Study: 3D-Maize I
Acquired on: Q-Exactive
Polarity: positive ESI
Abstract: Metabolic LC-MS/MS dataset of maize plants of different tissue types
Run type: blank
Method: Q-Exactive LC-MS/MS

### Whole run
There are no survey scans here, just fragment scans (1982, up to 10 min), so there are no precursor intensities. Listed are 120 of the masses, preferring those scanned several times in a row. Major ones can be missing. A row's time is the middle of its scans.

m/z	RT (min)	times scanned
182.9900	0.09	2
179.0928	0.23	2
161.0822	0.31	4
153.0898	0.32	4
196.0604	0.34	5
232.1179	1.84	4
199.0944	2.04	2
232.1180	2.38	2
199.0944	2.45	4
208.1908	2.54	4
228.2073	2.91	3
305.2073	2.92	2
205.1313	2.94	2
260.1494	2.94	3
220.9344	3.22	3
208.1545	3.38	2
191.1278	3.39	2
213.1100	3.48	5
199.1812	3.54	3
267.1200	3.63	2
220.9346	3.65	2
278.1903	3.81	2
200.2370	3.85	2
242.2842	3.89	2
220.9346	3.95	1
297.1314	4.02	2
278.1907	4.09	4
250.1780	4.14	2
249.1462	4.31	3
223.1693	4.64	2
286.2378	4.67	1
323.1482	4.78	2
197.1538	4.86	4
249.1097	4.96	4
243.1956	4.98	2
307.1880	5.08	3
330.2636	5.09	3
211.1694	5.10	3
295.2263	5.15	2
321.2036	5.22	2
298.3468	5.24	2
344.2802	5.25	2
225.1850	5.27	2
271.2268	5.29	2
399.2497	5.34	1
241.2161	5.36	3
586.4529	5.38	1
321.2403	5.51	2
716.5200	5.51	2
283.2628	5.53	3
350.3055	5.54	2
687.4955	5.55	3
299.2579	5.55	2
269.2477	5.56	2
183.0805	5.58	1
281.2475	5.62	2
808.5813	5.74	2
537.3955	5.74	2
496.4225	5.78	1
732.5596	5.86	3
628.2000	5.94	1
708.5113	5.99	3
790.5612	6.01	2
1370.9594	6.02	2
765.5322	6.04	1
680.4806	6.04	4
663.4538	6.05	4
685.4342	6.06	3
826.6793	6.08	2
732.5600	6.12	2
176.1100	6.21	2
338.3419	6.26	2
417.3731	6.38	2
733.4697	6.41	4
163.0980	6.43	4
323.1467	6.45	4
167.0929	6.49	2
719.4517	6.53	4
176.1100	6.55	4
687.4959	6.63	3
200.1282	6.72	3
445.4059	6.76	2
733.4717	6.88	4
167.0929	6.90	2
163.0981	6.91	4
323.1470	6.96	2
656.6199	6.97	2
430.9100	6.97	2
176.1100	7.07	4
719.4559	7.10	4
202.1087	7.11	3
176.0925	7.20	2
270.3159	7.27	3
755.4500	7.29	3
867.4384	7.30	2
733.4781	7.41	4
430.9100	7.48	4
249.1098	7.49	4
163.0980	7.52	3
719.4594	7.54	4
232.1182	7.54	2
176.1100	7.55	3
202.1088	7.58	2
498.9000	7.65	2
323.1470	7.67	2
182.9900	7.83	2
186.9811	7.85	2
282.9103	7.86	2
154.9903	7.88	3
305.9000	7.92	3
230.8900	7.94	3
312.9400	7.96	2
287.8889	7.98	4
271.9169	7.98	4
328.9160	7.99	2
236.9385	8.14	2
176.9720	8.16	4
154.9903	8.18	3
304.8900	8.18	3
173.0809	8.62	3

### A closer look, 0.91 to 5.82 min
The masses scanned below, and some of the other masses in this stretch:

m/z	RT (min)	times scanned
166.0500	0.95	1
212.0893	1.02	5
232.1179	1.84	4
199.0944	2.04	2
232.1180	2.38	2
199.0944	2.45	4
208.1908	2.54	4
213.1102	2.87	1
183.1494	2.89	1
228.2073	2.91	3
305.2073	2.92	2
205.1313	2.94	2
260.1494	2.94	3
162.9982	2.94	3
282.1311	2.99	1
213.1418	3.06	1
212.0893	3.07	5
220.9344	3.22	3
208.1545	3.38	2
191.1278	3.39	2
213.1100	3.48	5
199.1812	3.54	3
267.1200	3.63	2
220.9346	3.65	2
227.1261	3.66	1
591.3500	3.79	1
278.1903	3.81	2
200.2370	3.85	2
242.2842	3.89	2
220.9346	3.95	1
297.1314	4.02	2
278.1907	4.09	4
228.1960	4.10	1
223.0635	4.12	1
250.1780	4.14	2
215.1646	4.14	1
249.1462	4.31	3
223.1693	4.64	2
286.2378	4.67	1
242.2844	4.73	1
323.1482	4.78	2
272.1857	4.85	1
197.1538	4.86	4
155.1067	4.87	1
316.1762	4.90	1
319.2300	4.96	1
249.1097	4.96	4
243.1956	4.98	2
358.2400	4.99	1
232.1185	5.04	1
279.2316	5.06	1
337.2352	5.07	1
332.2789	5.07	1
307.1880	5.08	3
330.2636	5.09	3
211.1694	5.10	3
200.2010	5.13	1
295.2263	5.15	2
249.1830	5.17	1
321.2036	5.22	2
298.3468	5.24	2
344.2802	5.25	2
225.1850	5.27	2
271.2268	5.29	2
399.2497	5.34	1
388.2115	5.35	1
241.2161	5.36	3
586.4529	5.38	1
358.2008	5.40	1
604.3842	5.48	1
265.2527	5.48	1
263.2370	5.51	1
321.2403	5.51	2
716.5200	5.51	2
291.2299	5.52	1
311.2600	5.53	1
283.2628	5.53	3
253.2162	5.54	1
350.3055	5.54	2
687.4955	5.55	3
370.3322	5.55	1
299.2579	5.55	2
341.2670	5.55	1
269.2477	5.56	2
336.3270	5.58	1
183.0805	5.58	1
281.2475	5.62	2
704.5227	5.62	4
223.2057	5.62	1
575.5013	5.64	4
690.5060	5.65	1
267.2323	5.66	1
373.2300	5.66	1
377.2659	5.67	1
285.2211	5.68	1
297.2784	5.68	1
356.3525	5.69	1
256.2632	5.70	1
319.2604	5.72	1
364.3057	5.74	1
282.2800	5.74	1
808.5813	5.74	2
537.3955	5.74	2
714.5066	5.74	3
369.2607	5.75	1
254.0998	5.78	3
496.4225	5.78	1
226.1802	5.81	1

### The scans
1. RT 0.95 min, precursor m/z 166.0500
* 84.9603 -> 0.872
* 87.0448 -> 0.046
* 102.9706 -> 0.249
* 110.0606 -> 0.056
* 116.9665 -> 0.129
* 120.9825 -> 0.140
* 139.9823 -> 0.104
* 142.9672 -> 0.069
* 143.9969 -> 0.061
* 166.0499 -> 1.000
Likely metal adduct ion. Confidence 0.65.

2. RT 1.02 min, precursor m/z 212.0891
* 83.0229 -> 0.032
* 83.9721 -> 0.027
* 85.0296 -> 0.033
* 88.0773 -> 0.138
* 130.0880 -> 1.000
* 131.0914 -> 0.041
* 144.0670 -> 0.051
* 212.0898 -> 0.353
Ion formula C8H15NNaO4+; adduct and structure open. This scan alone may not settle the call. Some main peaks are unassigned, so the spectrum may be mixed.

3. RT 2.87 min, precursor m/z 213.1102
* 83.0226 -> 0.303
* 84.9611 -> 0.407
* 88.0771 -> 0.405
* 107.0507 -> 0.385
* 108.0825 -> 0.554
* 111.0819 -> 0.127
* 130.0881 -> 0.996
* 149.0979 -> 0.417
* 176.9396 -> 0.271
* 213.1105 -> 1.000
No annotation.

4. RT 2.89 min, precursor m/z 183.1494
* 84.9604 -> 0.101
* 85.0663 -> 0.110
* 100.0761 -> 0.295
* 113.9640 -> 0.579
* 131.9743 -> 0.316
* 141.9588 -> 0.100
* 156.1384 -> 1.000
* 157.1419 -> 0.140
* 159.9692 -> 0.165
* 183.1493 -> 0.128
Ion formula C10H19N2O+; adduct and structure open. This scan alone may not settle the call.

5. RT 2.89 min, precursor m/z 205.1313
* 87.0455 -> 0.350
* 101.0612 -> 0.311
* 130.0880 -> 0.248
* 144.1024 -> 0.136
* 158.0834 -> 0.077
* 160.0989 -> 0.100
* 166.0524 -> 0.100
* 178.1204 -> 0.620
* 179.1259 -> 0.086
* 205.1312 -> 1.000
Ion formula C10H18N2NaO+; adduct and structure open. This scan alone may not settle the call.

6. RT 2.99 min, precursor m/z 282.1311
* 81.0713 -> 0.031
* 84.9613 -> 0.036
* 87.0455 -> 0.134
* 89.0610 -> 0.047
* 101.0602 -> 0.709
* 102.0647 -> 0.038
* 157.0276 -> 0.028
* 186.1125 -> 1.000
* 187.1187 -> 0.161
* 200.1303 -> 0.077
Ion formula probably C12H21NNaO5+. Another ion of the same compound would help confirm this. Confidence 0.88.
Fragment ions: m/z 89.0610 C4H9O2+ | m/z 101.0602 C5H9O2+ | m/z 186.1125 C9H16NO3+ loss of C3H5NaO2

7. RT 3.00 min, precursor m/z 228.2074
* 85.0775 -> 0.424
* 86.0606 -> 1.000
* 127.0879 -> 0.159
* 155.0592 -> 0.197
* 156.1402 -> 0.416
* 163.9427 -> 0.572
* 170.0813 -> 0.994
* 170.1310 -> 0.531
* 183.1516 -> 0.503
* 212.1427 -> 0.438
Ion formula probably C12H26N3O+. This scan alone may not settle the call.

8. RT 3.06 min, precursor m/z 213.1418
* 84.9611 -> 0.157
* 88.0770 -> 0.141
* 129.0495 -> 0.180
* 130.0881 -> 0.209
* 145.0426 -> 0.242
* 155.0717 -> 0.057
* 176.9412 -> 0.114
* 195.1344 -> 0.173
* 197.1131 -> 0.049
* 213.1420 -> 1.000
No confident match or formula.

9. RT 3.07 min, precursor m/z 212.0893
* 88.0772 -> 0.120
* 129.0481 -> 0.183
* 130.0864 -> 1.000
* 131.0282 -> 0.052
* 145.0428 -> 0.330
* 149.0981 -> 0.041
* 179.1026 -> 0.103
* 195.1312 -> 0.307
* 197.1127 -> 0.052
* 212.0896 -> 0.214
Ion formula probably C8H15NNaO4+.

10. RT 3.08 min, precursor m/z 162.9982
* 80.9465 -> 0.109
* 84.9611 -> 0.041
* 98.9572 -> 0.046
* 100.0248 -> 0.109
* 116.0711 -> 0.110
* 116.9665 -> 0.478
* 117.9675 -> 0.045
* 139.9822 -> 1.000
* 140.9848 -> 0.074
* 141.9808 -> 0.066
Likely inorganic or metal-containing ion. Confidence 0.80.

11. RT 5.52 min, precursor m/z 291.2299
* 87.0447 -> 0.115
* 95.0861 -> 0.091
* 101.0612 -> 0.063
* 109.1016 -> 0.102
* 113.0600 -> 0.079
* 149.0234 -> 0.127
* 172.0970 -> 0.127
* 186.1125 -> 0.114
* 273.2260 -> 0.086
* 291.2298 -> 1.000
Ion formula probably C17H32NaO2+. Another ion of the same compound would help confirm this.

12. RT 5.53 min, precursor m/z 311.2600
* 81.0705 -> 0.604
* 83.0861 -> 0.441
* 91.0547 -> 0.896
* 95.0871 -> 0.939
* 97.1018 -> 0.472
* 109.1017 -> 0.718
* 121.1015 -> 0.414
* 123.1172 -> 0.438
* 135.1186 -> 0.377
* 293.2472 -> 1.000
Ion formula C19H35O3+; adduct and structure open.

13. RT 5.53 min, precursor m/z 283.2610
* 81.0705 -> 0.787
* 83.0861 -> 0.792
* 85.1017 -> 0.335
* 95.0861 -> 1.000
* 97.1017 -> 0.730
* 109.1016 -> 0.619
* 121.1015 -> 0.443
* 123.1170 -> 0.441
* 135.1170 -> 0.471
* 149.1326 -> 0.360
Small ions: 83.0861 C6H11+, 81.0705 C6H9+.

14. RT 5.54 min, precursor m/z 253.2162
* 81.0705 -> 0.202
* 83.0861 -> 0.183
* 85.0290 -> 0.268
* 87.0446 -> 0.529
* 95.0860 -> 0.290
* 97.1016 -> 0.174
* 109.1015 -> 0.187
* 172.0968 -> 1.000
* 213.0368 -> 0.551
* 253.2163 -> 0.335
Ion formula C16H29O2+; adduct and structure open. Confidence 0.97.
Fragment ions: m/z 81.0705 C6H9+ | m/z 83.0861 C6H11+ | m/z 85.0290 C4H5O2+ | m/z 87.0446 C4H7O2+ | m/z 95.0860 C7H11+ | m/z 97.1016 C7H13+ | m/z 109.1015 C8H13+ | m/z 253.2163 precursor

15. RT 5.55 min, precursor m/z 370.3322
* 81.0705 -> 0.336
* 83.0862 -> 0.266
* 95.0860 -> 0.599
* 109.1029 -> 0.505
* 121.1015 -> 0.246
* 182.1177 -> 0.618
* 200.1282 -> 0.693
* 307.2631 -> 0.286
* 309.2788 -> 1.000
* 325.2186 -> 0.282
Ion formula probably C22H44NO3+.

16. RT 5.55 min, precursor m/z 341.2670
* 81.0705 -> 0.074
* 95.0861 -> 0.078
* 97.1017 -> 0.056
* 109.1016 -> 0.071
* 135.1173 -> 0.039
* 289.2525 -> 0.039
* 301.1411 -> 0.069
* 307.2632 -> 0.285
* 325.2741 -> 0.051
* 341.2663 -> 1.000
Ion formula probably C18H38NaO4+. Another ion of the same compound would help confirm this.

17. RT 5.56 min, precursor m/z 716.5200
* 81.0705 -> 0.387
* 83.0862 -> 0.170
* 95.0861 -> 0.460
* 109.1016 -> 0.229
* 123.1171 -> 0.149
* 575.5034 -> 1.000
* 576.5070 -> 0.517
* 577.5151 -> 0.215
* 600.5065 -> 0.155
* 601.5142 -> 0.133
Ion formula C39H75NO8P+; adduct and structure open. Confidence 1.00. Likely class: Glycerophospholipids.
Fragment ions: m/z 81.0705 C6H9+ | m/z 83.0862 C6H11+ | m/z 95.0861 C7H11+ | m/z 109.1016 C8H13+ | m/z 123.1171 C9H15+

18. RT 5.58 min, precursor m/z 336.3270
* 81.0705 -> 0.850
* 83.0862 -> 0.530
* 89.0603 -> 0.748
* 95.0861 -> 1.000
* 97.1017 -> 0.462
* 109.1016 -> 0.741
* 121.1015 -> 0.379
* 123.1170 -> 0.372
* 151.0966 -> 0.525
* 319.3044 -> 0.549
Ion formula probably C22H42NO+. Confidence 0.87.
Fragment ions: m/z 81.0705 C6H9+ | m/z 83.0862 C6H11+ | m/z 95.0861 C7H11+ | m/z 97.1017 C7H13+ | m/z 109.1016 C8H13+ | m/z 121.1015 C9H13+ | m/z 123.1170 C9H15+

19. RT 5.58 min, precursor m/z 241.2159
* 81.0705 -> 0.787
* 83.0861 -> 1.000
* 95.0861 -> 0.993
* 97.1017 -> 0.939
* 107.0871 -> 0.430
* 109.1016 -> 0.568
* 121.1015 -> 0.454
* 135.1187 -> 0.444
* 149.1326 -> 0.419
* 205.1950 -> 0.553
Ion C15H29O2+, likely [M+H]+ of C15H28O2; structure open. Confidence 0.84.
Fragment ions: m/z 81.0705 C6H9+ | m/z 83.0861 C6H11+ | m/z 95.0861 C7H11+ | m/z 97.1017 C7H13+ | m/z 109.1016 C8H13+ | m/z 121.1015 C9H13+ | m/z 205.1950 C15H25+ loss of 2 H2O

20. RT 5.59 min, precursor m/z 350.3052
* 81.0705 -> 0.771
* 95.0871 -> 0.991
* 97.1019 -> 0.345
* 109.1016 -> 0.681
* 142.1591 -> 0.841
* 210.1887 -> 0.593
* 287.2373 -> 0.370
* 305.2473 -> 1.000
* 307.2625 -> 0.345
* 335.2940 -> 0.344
Ion formula C22H40NO2+; adduct and structure open.

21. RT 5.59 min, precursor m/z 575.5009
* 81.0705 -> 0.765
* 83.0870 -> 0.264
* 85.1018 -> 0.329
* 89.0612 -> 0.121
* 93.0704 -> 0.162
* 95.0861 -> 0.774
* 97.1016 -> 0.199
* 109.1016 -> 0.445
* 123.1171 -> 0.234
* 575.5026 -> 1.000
Small ions: 123.1171 C9H15+, 109.1016 C8H13+, 97.1016 C7H13+, 95.0861 C7H11+, 93.0704 C7H9+, 85.1018 C6H13+, 81.0705 C6H9+.

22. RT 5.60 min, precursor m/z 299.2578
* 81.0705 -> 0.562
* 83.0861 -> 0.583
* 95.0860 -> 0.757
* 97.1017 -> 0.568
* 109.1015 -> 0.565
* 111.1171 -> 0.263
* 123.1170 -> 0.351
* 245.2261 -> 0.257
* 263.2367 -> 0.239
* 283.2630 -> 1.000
Ion C18H35O3+, likely [M+H]+ of C18H34O3; structure open. Confidence 0.78.
Fragment ions: m/z 81.0705 C6H9+ | m/z 83.0861 C6H11+ | m/z 95.0860 C7H11+ | m/z 97.1017 C7H13+ | m/z 109.1015 C8H13+ | m/z 111.1171 C8H15+ | m/z 123.1170 C9H15+
Candidates for C18H34O3 [M+H]+, with the chance of each: FA 18:1+1O, CCCCCCCCC1OC1CCCCCCCC(=O)O 30% | 10-Oxooctadecanoic acid, CCCCCCCCC(=O)CCCCCCCCC(=O)O 5% | 12-Oxooctadecanoic acid, CCCCCCC(=O)CCCCCCCCCCC(=O)O 4% | none of these 61%

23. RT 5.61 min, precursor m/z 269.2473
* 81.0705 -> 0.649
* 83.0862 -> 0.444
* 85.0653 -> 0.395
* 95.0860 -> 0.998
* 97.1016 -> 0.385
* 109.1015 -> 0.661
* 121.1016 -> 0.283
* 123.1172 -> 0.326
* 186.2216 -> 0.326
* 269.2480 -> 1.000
Ion C17H33O2+, likely [M+H]+ of C17H32O2; structure open. Confidence 0.81.
Fragment ions: m/z 81.0705 C6H9+ | m/z 83.0862 C6H11+ | m/z 85.0653 C5H9O+ | m/z 95.0860 C7H11+ | m/z 97.1016 C7H13+ | m/z 109.1015 C8H13+ | m/z 121.1016 C9H13+ | m/z 123.1172 C9H15+ | m/z 269.2480 precursor

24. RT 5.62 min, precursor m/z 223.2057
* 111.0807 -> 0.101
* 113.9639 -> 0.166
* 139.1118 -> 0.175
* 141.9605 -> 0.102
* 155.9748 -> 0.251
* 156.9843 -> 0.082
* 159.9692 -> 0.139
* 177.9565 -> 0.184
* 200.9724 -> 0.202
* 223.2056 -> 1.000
Ion C15H27O+, likely [M+H]+ of C15H26O; structure open.

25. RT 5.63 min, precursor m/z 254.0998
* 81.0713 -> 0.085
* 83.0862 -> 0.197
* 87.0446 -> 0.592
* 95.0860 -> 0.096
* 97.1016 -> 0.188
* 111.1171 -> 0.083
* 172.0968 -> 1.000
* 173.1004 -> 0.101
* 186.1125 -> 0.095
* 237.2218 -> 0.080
Tentatively 2-[acetyl(2-acetyloxyethyl)amino]ethyl acetate, CC(=O)OCCN(CCOC(C)=O)C(C)=O or a related isomer (C10H17NO5, [M+Na]+). Confidence 0.51.
Fragment ions: m/z 83.0862 C6H11+ | m/z 87.0446 C4H7O2+ | m/z 95.0860 C7H11+ | m/z 97.1016 C7H13+ | m/z 111.1171 C8H15+ | m/z 172.0968 C8H14NO3+ loss of C2H3NaO2 | m/z 186.1125 C9H16NO3+ loss of CHNaO2
Candidates for C10H17NO5 [M+Na]+, with the chance of each: 2-[acetyl(2-acetyloxyethyl)amino]ethyl acetate, CC(=O)OCCN(CCOC(C)=O)C(C)=O 38% | none of these 62%

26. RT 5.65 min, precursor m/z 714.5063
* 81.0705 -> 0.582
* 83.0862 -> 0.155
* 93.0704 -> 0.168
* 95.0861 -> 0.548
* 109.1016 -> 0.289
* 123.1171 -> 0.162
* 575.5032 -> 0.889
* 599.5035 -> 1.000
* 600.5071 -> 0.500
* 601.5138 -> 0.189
Ion formula probably C39H73NO8P+.

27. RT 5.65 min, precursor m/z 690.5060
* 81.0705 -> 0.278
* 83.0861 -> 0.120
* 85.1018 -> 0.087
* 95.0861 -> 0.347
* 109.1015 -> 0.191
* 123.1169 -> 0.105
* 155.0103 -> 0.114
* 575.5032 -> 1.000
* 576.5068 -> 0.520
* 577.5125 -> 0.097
Ion formula C37H73NO8P+; adduct and structure open.

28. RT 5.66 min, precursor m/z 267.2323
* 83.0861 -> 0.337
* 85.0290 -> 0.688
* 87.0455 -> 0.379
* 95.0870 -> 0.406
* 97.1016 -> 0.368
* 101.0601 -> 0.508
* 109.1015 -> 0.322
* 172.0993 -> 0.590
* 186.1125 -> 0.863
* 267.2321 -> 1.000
Ion formula C17H31O2+; adduct and structure open. Confidence 0.93.
Fragment ions: m/z 83.0861 C6H11+ | m/z 85.0290 C4H5O2+ | m/z 97.1016 C7H13+ | m/z 101.0601 C5H9O2+ | m/z 109.1015 C8H13+ | m/z 267.2321 precursor

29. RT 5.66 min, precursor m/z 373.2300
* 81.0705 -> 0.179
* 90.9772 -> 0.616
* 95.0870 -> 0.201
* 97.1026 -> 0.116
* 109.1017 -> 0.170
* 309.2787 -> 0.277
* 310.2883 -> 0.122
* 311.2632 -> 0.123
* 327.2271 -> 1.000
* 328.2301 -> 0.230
Small ions: 109.1017 C8H13+, 81.0705 C6H9+.

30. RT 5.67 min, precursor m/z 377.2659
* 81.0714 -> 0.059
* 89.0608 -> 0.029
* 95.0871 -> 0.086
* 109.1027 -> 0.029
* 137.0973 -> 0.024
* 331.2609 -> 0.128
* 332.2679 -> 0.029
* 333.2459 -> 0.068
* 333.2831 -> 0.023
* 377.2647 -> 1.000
Neutral losses: CH2O2 to 331.2609. Small ions: 137.0973 C9H13O+.

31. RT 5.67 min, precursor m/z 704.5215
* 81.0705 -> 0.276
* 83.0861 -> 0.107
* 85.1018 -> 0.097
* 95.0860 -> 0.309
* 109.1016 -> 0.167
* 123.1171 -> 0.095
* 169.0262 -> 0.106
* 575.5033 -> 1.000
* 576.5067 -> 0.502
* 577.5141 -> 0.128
Ion formula C38H75NO8P+; adduct and structure open. Confidence 0.97. Likely class: Glycerophospholipids.
Fragment ions: m/z 81.0705 C6H9+ | m/z 83.0861 C6H11+ | m/z 85.1018 C6H13+ | m/z 95.0860 C7H11+ | m/z 109.1016 C8H13+ | m/z 123.1171 C9H15+ | m/z 169.0262 C4H10O5P+

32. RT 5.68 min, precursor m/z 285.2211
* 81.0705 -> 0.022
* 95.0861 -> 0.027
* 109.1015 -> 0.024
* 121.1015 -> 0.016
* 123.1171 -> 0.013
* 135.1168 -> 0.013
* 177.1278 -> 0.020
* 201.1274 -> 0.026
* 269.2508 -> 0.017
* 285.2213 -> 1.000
Ion formula C20H29O+; adduct and structure open.

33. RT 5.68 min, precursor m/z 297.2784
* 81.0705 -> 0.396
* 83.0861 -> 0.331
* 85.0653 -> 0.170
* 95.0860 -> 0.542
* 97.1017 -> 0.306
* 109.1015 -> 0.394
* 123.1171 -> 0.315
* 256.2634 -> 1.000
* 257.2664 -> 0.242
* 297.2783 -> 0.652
Small ions: 123.1171 C9H15+, 109.1015 C8H13+, 97.1017 C7H13+, 95.0860 C7H11+, 85.0653 C5H9O+, 83.0861 C6H11+, 81.0705 C6H9+.

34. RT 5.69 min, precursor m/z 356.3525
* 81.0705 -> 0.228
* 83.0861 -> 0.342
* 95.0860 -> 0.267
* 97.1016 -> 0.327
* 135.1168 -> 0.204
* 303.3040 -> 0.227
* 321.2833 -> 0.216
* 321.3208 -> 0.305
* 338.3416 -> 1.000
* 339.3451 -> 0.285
Ion C22H46NO2+, likely [M+H]+ of C22H45NO2; structure open. Confidence 0.88. Likely class: Fatty Acyls.
Fragment ions: m/z 81.0705 C6H9+ | m/z 83.0861 C6H11+ | m/z 95.0860 C7H11+ | m/z 97.1016 C7H13+ | m/z 135.1168 C10H15+

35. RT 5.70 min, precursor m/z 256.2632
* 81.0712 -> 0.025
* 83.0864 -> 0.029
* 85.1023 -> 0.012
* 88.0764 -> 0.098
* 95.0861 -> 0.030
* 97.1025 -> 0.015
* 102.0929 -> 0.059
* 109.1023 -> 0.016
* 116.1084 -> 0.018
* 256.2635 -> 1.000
Ion C16H34NO+, likely [M+H]+ of C16H33NO; structure open. This scan alone may not settle the call. Confidence 0.86.
Fragment ions: m/z 81.0712 C6H9+ | m/z 83.0864 C6H11+ | m/z 85.1023 C6H13+ | m/z 88.0764 C4H10NO+ | m/z 95.0861 C7H11+ | m/z 97.1025 C7H13+ | m/z 109.1023 C8H13+ | m/z 116.1084 C6H14NO+ | m/z 256.2635 precursor

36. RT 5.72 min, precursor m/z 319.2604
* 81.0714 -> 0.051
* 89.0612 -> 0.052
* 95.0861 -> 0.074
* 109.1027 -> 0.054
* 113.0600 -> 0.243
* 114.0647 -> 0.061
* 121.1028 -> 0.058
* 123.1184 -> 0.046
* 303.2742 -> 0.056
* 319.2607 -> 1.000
Ion C19H36NaO2+, likely [M+Na]+ of C19H36O2; structure open. Confidence 0.75.
Fragment ions: m/z 95.0861 C7H11+ | m/z 113.0600 C6H9O2+ | m/z 319.2607 precursor

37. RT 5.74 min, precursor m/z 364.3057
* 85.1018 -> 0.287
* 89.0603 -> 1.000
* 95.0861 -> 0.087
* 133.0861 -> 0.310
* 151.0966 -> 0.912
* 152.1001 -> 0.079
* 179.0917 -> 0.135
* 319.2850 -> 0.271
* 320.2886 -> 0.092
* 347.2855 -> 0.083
Tentatively 2-[2-(2-dodecoxyethoxy)ethoxy]ethyl formate, CCCCCCCCCCCCOCCOCCOCCOC=O or a related isomer (C19H38O5, [M+NH4]+). Confidence 0.60.
Fragment ions: m/z 85.1018 C6H13+ | m/z 95.0861 C7H11+ | m/z 151.0966 C6H15O4+ | m/z 179.0917 C7H15O5+ | m/z 319.2850 C18H39O4+ loss of CH3NO

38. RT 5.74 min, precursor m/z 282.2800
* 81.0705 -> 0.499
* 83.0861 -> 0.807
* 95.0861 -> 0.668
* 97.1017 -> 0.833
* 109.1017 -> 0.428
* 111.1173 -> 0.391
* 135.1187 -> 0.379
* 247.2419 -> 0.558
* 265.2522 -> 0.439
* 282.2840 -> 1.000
Small ions: 111.1173 C8H15+, 109.1017 C8H13+, 97.1017 C7H13+, 95.0861 C7H11+, 83.0861 C6H11+, 81.0705 C6H9+. Tentative formulas, best first: C18H36NO+ 0.47.

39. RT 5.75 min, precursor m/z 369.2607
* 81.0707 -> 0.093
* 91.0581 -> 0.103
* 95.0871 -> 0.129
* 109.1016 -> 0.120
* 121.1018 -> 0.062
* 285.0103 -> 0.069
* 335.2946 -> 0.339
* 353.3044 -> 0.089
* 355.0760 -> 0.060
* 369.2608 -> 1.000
Elutes with scan 37, and together they fit one molecule, C19H38O5, as [M+NH4]+ there and [M+Na]+ here. So this ion is probably C19H38NaO5+.

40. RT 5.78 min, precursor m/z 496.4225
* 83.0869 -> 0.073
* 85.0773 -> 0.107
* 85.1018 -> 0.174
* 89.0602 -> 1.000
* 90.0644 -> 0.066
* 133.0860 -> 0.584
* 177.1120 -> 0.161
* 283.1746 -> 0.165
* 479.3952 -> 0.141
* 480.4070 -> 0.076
Ion C26H58NO7+, likely [M+NH4]+ of C26H54O7; structure open. This scan alone may not settle the call. Confidence 0.83.
Fragment ions: m/z 83.0869 C6H11+ | m/z 85.1018 C6H13+ | m/z 479.3952 C26H55O7+ loss of NH3
Candidates for C26H54O7 [M+NH4]+, with the chance of each: 3,6,9,12,15,18-Hexaoxadotriacontan-1-ol, CCCCCCCCCCCCCCOCCOCCOCCOCCOCCOCCO 28% | CCCCCCCCCCCCC(C)OCCOCCOCCOCCOCCOCCO (in silico) 5% | none of these 67%

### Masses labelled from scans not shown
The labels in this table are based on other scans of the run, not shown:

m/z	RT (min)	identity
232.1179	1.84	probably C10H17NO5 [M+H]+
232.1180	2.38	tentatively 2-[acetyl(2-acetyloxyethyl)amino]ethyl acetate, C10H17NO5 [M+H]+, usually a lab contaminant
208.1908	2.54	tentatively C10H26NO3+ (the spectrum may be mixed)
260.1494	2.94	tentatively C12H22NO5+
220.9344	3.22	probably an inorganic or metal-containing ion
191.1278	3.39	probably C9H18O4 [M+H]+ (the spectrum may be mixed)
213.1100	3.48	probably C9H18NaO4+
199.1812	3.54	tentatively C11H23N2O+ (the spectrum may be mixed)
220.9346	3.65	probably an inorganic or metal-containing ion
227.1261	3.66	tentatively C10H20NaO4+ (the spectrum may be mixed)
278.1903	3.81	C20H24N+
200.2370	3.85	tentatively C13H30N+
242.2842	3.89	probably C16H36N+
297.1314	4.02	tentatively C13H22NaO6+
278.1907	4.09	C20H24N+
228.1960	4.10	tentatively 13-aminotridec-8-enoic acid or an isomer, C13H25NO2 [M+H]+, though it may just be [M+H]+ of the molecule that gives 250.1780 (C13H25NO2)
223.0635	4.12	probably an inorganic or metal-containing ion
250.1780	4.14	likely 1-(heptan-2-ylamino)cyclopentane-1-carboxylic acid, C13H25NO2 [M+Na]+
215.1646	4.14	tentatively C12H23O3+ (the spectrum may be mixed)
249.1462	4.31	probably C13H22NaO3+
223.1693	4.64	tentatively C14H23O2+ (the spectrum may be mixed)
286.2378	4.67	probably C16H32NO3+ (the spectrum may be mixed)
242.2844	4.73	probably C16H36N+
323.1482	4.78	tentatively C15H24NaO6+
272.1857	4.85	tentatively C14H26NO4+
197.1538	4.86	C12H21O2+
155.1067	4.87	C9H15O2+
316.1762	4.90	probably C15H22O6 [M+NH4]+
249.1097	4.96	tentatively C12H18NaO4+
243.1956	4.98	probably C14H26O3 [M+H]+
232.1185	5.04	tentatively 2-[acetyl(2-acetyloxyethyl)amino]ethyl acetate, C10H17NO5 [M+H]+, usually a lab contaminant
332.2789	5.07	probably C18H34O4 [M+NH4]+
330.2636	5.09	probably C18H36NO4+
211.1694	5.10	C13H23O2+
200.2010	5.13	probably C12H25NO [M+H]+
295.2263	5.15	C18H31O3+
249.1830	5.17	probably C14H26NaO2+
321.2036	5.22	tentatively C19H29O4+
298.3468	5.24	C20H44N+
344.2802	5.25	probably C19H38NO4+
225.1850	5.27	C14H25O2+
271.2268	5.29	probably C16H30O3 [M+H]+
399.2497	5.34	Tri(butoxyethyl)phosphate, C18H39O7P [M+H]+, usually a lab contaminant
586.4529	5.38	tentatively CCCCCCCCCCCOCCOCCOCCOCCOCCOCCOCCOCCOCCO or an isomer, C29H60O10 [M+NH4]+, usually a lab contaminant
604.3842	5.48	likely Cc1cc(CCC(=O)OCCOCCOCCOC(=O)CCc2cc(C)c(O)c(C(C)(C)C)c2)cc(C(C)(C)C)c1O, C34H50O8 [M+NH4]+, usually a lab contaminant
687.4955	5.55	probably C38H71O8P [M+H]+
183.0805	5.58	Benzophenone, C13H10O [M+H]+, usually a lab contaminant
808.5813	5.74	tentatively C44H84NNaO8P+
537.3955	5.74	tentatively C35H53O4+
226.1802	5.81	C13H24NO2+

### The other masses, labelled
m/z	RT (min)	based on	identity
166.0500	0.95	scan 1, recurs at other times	probably a metal adduct ion (perhaps background, or a peak's tail)
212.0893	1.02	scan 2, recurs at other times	probably C8H15NNaO4+ (the spectrum may be mixed) (perhaps background, or a peak's tail)
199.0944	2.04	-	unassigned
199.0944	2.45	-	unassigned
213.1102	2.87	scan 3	unassigned
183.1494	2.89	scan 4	probably C10H19N2O+
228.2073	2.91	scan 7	tentatively C12H26N3O+
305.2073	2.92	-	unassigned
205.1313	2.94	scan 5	probably C10H18N2NaO+
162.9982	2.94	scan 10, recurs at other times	probably an inorganic or metal-containing ion (perhaps background, or a peak's tail)
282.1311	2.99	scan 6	tentatively C12H21NNaO5+
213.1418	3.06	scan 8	unassigned
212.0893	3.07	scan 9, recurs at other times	tentatively C8H15NNaO4+ (perhaps background, or a peak's tail)
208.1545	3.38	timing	probably [M+NH4]+ of the molecule that gives 191.1278 (C9H18O4)
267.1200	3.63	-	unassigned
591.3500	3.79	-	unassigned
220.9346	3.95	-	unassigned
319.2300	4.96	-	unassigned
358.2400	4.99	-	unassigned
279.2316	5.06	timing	probably [M+H-2H2O]+ of the molecule that gives 332.2789 (C18H34O4)
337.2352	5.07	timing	probably [M+Na]+ of the molecule that gives 332.2789 (C18H34O4)
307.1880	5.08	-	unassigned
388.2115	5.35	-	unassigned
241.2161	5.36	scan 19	probably C15H28O2 [M+H]+
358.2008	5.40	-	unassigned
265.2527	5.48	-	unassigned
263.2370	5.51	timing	probably [M+H-2H2O]+ of the molecule that gives 299.2579 (C18H34O3)
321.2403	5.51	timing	probably [M+Na]+ of the molecule that gives 299.2579 (C18H34O3)
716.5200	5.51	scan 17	C39H75NO8P+
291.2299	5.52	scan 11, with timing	probably [M+Na]+ of the molecule that gives 269.2477 (C17H32O2)
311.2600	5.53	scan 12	probably C19H35O3+
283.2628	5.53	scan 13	unassigned
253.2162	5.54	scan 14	C16H29O2+
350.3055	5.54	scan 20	probably C22H40NO2+
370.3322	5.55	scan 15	tentatively C22H44NO3+
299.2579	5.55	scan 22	probably C18H34O3 [M+H]+
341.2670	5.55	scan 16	tentatively C18H38NaO4+
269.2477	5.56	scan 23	probably C17H32O2 [M+H]+
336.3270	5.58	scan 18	tentatively C22H42NO+
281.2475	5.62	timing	probably [M+H-H2O]+ of the molecule that gives 299.2579 (C18H34O3)
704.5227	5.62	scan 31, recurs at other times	C38H75NO8P+ (perhaps background, or a peak's tail)
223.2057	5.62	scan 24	probably C15H26O [M+H]+
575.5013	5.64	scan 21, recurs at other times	unassigned (perhaps background, or a peak's tail)
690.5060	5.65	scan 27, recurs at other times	probably C37H73NO8P+ (perhaps background, or a peak's tail)
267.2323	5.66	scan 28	C17H31O2+
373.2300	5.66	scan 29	unassigned
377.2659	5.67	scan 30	unassigned
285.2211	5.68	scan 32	probably C20H29O+
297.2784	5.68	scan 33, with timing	probably [M+H]+ of the molecule that gives 319.2604 (C19H36O2)
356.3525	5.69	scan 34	probably C22H45NO2 [M+H]+
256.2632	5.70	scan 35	probably C16H33NO [M+H]+
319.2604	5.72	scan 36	probably C19H36O2 [M+Na]+
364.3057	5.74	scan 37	tentatively 2-[2-(2-dodecoxyethoxy)ethoxy]ethyl formate or an isomer, C19H38O5 [M+NH4]+, usually a lab contaminant
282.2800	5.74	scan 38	unassigned
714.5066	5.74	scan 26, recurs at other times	tentatively C39H73NO8P+ (perhaps background, or a peak's tail)
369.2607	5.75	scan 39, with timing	probably [M+Na]+ of the molecule that gives 364.3057 (tentatively 2-[2-(2-dodecoxyethoxy)ethoxy]ethyl formate or an isomer), usually a lab contaminant
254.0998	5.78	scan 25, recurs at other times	tentatively 2-[acetyl(2-acetyloxyethyl)amino]ethyl acetate or an isomer, C10H17NO5 [M+Na]+, usually a lab contaminant (perhaps background, or a peak's tail)
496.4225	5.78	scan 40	probably C26H54O7 [M+NH4]+

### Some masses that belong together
- At 3.39 min, 2 masses probably come from one molecule, C9H18O4: 191.1278 [M+H]+ and 208.1545 [M+NH4]+.
- At 5.07 min, 3 masses probably come from one molecule, C18H34O4: 332.2789 [M+NH4]+, 337.2352 [M+Na]+ and 279.2316 [M+H-2H2O]+.
- At 5.55 min, 4 masses probably come from one molecule, C18H34O3: 299.2579 [M+H]+, 321.2403 [M+Na]+, 281.2475 [M+H-H2O]+ and 263.2370 [M+H-2H2O]+.
- At 5.56 min, 2 masses probably come from one molecule, C17H32O2: 269.2477 [M+H]+ and 291.2299 [M+Na]+.
- At 5.72 min, 2 masses probably come from one molecule, C19H36O2: 319.2604 [M+Na]+ and 297.2784 [M+H]+.
- At 5.74 min, 2 masses probably come from one molecule, tentatively 2-[2-(2-dodecoxyethoxy)ethoxy]ethyl formate or an isomer (C19H38O5), usually a lab contaminant: 364.3057 [M+NH4]+ and 369.2607 [M+Na]+.